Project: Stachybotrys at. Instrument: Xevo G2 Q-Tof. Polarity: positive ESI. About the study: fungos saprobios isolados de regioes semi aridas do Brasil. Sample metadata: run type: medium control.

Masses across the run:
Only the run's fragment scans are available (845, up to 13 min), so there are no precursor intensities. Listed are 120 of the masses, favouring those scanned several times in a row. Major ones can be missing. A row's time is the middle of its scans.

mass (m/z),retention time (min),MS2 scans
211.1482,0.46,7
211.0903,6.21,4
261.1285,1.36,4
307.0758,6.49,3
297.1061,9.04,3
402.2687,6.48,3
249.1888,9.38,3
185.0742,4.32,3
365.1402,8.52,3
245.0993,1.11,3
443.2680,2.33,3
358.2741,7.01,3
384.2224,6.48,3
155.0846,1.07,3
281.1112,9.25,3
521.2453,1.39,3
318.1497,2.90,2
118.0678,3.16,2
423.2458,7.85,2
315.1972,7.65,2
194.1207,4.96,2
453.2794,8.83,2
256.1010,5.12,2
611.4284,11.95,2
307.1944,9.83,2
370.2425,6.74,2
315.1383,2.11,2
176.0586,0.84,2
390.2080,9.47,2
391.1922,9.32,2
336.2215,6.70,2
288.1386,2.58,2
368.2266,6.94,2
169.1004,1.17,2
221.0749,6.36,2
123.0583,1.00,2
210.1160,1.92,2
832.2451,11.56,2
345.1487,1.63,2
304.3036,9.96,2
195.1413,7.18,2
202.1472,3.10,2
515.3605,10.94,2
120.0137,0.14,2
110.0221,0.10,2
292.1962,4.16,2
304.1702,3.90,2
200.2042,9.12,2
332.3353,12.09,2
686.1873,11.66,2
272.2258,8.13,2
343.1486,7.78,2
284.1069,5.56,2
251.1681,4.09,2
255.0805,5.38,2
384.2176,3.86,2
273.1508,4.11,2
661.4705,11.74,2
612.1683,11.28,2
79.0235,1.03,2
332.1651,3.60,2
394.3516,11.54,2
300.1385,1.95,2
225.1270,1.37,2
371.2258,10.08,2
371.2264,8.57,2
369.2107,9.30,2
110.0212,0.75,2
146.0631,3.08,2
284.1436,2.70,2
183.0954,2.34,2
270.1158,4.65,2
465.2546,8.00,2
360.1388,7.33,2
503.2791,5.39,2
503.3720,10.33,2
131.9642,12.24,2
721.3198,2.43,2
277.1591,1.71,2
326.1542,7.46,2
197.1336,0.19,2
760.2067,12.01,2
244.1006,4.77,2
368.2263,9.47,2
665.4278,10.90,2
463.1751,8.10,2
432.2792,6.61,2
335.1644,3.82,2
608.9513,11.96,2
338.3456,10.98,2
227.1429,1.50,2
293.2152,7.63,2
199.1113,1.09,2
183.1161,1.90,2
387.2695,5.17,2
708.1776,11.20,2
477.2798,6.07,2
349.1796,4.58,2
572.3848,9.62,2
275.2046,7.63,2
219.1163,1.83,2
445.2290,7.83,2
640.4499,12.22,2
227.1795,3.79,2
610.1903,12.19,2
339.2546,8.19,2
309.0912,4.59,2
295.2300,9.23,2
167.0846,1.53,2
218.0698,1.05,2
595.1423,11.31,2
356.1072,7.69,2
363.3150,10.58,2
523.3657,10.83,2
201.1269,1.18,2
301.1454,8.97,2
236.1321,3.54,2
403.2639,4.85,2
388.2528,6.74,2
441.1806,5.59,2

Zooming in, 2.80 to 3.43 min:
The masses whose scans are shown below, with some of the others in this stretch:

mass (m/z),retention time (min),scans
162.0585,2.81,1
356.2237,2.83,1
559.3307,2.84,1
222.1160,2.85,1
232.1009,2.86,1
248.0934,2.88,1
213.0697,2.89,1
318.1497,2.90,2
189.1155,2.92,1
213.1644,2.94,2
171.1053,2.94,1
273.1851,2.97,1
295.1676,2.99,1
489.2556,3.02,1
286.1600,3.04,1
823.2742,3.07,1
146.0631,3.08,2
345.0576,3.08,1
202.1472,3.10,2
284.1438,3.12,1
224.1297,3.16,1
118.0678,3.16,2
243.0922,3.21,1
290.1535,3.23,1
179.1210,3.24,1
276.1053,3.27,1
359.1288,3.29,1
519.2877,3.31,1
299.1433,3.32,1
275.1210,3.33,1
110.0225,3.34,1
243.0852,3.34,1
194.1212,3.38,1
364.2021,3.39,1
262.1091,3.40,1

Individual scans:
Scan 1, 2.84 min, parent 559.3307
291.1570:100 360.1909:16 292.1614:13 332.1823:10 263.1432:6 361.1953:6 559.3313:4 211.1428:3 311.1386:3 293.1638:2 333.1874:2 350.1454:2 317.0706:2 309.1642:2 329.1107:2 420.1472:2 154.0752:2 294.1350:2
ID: Best ion formula, uncertain: C30H48NaO8+. Another ion of the same compound would help confirm this.

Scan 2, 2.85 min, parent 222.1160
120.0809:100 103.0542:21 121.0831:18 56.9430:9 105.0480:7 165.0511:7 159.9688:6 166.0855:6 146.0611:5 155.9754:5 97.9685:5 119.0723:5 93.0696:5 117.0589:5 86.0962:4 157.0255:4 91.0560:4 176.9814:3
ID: Assigned ions: 166.0855 C9H12NO2+, 120.0809 C8H10N+, 103.0542 C8H7+. Likely formula C12H15NO3 ([M+H]+, ion C12H16NO3+).
Candidates for C12H15NO3 [M+H]+, with the chance of each:
- 3-phenyl-2-(propanoylamino)propanoic acid, CCC(=O)NC(Cc1ccccc1)C(=O)O (14%)
- none of these (86%)

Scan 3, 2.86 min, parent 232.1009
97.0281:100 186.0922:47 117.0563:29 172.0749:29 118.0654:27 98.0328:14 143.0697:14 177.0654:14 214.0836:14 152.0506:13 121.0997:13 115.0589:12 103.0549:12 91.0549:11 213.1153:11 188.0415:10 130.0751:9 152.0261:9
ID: Precursor loses CH2O2 to 186.0922, C5H7NO3 to 103.0549. No formula scored well. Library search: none.

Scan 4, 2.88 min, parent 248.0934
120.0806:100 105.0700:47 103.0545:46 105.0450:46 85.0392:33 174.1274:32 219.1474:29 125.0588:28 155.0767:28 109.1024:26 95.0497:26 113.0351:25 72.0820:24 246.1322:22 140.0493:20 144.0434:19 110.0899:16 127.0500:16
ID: Small ions: 120.0806 C8H10N+, 105.0700 C8H9+, 103.0545 C8H7+, 95.0497 C6H7O+. Formula candidates: C13H14NO4+, score 0.48. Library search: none.

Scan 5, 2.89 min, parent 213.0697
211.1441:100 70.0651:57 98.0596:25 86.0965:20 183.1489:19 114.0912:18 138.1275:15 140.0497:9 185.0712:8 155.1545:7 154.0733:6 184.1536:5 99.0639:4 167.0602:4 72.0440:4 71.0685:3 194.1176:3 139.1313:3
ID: Small ions: 86.0965 C5H12N+, 70.0651 C4H8N+. No formula scored well. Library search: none.

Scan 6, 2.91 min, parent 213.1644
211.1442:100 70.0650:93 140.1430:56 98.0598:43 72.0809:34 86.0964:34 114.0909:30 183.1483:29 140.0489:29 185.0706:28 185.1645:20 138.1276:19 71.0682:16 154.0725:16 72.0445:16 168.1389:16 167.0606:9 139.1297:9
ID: No formula scored well. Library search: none.

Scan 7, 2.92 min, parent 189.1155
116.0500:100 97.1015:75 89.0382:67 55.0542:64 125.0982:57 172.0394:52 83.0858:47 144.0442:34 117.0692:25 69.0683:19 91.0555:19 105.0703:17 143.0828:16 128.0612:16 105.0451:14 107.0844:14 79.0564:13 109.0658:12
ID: Precursor loses CH2O2 + H2O to 125.0982. Small ions: 117.0692 C9H9+, 116.0500 C8H6N+, 97.1015 C7H13+, 83.0858 C6H11+, 55.0542 C4H7+. Formula candidates: C10H13N4+, score 0.22. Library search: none.

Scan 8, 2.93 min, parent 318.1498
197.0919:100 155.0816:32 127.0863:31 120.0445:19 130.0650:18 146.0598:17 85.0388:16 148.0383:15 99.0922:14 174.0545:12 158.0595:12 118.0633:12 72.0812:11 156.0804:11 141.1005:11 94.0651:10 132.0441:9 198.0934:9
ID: Small ions: 156.0804 C11H10N+, 130.0650 C9H8N+, 99.0922 C5H11N2+, 85.0388 C3H5N2O+, 72.0812 C4H10N+. No formula scored well. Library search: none.

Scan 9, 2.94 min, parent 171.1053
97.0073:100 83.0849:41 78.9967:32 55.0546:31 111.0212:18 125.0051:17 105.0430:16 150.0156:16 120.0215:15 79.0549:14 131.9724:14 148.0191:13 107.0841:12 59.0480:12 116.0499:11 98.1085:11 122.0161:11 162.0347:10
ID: Small ions: 116.0499 C8H6N+. No formula scored well. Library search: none.

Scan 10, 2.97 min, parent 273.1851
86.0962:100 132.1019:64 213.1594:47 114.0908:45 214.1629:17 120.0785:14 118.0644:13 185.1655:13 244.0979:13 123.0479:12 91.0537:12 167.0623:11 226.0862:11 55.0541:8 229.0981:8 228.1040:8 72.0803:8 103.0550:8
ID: Small ions: 103.0550 C8H7+, 91.0537 C7H7+, 86.0962 C5H12N+, 72.0803 C4H10N+, 55.0541 C4H7+. No formula scored well. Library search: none.

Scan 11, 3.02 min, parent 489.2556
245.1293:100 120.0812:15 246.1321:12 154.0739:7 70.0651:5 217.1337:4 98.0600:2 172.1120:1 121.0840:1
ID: Fragment formulas: 245.1293 C14H17N2O2+, 120.0812 C8H10N+, 70.0651 C4H8N+. Ion formula C28H33N4O4+; adduct and structure open.

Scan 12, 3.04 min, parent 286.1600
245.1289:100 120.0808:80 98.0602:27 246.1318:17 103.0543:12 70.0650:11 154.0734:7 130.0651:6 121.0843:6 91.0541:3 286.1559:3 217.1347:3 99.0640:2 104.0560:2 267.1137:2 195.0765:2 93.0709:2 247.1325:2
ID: Fragments: 245.1289 C14H17N2O2+, 120.0808 C8H10N+. Best ion formula, uncertain: C16H20N3O2+.

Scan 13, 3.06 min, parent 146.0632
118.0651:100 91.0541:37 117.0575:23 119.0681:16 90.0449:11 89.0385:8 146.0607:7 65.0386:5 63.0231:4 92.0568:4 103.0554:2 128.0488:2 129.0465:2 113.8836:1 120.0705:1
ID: No formula scored well. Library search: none.

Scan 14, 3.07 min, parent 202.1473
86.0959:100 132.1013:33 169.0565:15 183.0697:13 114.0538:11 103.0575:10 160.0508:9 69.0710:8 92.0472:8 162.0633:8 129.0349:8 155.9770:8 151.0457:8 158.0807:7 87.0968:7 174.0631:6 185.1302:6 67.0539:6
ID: No formula scored well. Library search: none.

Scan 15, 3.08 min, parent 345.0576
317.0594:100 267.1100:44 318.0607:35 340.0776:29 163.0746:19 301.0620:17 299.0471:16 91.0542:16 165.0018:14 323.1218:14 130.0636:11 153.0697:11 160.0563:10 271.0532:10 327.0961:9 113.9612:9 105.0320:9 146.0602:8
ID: Precursor loses CO to 317.0594, CH2O2 to 299.0471. Best ion formula, uncertain: C18H14ClO5+. This scan alone may not settle the call.

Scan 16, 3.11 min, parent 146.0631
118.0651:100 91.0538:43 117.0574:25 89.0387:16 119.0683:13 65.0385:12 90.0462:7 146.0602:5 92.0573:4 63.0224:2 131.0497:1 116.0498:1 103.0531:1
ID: No formula scored well. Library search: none.

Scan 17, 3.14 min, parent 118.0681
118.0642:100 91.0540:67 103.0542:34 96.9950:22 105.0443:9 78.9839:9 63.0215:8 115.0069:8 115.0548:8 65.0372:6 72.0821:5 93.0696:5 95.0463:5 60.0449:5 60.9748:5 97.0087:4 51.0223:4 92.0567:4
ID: Assigned ions: 91.0540 C7H7+, 51.0223 C4H3+. Best ion formula, uncertain: C8H8N+.

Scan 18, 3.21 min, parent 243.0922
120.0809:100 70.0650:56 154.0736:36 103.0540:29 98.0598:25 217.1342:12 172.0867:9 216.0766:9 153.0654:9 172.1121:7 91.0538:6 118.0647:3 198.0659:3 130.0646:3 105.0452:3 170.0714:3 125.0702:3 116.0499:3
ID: Peaks explained: 216.0766 C11H10N3O2+, 172.0867 C10H10N3+, 103.0540 C8H7+, 91.0538 C7H7+. Likely formula C12H10N4O2 ([M+H]+, ion C12H11N4O2+).

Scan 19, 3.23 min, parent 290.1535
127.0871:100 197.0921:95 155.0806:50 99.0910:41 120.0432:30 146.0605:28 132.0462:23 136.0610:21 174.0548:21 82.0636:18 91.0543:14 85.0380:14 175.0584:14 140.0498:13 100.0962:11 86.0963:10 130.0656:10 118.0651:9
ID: Fragments: 197.0921 C9H13N2O3+, 155.0806 C7H11N2O2+, 127.0871 C6H11N2O+. Likely formula C15H19N3O3 ([M+H]+, ion C15H20N3O3+).

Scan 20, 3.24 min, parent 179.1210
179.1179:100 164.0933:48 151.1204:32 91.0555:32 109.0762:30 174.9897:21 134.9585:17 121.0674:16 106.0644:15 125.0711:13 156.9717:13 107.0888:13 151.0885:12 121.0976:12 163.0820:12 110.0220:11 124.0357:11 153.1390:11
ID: Precursor loses C2H4 to 151.0885. No formula scored well. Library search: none.

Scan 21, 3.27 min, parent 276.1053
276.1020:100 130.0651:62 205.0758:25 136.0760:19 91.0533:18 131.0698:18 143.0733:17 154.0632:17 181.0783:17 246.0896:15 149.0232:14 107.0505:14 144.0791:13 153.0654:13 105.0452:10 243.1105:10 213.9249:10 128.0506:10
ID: Small ions: 136.0760 C8H10NO+, 130.0651 C9H8N+. No formula scored well. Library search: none.

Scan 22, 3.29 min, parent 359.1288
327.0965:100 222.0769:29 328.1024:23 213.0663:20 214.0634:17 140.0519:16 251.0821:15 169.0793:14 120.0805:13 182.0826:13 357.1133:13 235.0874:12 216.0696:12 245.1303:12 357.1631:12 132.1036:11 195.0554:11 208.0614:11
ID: Precursor loses C6H10O4 to 213.0663. Small ions: 120.0805 C8H10N+. No formula scored well. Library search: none.

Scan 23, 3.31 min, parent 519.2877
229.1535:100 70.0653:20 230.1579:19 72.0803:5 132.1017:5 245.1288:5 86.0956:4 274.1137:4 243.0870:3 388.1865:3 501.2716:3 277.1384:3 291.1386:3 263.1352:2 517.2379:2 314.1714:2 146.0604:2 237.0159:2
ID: Small ions: 72.0803 C4H10N+, 70.0653 C4H8N+. No formula scored well. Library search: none.

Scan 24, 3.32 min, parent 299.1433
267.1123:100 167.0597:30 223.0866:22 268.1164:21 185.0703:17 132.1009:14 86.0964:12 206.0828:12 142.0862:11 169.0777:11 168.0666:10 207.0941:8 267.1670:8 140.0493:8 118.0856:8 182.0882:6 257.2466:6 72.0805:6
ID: Precursor loses CH4O to 267.1123. Small ions: 118.0856 C5H12NO2+, 86.0964 C5H12N+, 72.0805 C4H10N+. Formula candidates: C17H19N2O3+, score 0.09. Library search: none.

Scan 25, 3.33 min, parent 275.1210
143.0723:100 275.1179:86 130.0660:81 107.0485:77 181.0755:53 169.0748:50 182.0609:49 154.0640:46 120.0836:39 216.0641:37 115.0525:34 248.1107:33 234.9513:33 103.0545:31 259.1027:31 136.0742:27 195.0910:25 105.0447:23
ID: Formula candidates: C18H15N2O+, score 0.78. Top candidate: [M+H]+ of C18H14N2O. Assuming C18H15N2O+: peaks explained: 130.0660 C9H8N+, 107.0485 C7H7O+. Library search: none.

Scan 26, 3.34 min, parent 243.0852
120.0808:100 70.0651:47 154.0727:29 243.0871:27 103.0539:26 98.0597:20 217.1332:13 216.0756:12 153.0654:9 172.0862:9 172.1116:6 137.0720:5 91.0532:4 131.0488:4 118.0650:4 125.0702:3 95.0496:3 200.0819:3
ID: Small ions: 172.1116 C12H14N+, 120.0808 C8H10N+, 103.0539 C8H7+, 70.0651 C4H8N+. No formula scored well. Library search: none.

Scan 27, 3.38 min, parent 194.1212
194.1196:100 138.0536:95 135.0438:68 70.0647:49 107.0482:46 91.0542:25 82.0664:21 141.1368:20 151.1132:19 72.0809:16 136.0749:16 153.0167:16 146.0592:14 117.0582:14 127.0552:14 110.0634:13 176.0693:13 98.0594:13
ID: Precursor loses HNCO to 151.1132. Small ions: 72.0809 C4H10N+. No formula scored well. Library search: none.

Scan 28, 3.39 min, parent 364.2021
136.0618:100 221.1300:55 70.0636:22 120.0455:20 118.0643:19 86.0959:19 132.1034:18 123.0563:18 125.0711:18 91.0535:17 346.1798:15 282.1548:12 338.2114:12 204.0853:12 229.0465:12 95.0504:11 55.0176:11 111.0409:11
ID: Small ions: 125.0711 C6H9N2O+, 118.0643 C8H8N+, 91.0535 C7H7+, 86.0959 C5H12N+, 55.0176 C3H3O+. No formula scored well. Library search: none.

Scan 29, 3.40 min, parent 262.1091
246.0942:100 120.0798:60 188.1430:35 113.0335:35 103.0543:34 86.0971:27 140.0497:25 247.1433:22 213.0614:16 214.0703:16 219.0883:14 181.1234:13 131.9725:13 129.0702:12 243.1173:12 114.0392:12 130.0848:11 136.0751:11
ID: Small ions: 129.0702 C10H9+, 103.0543 C8H7+. No formula scored well. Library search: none.

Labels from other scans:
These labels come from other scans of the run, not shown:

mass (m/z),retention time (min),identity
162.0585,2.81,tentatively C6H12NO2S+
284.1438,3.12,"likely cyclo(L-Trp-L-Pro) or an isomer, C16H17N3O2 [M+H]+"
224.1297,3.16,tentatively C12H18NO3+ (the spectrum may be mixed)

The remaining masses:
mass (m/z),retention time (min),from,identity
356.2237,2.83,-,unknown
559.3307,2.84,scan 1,tentatively C30H48NaO8+
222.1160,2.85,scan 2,probably C12H15NO3 [M+H]+
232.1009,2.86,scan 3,unknown
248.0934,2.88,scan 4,unknown
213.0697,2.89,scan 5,unknown
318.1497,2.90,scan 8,unknown
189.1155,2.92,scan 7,unknown
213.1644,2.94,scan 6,unknown
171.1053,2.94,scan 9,unknown
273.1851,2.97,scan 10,unknown
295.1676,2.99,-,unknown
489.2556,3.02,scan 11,C28H33N4O4+
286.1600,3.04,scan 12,tentatively C16H20N3O2+
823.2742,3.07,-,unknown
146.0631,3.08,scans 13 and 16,unknown
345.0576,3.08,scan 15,tentatively C18H14ClO5+
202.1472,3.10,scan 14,unknown
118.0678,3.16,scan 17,tentatively C8H8N+
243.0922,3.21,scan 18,probably C12H10N4O2 [M+H]+
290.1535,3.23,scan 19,probably C15H19N3O3 [M+H]+
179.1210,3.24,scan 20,unknown
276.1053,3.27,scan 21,unknown
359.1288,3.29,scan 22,unknown
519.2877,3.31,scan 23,unknown
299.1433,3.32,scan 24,unknown
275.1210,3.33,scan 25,unknown
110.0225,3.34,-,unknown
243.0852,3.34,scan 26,unknown
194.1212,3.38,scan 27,unknown
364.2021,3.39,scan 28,unknown
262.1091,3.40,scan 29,unknown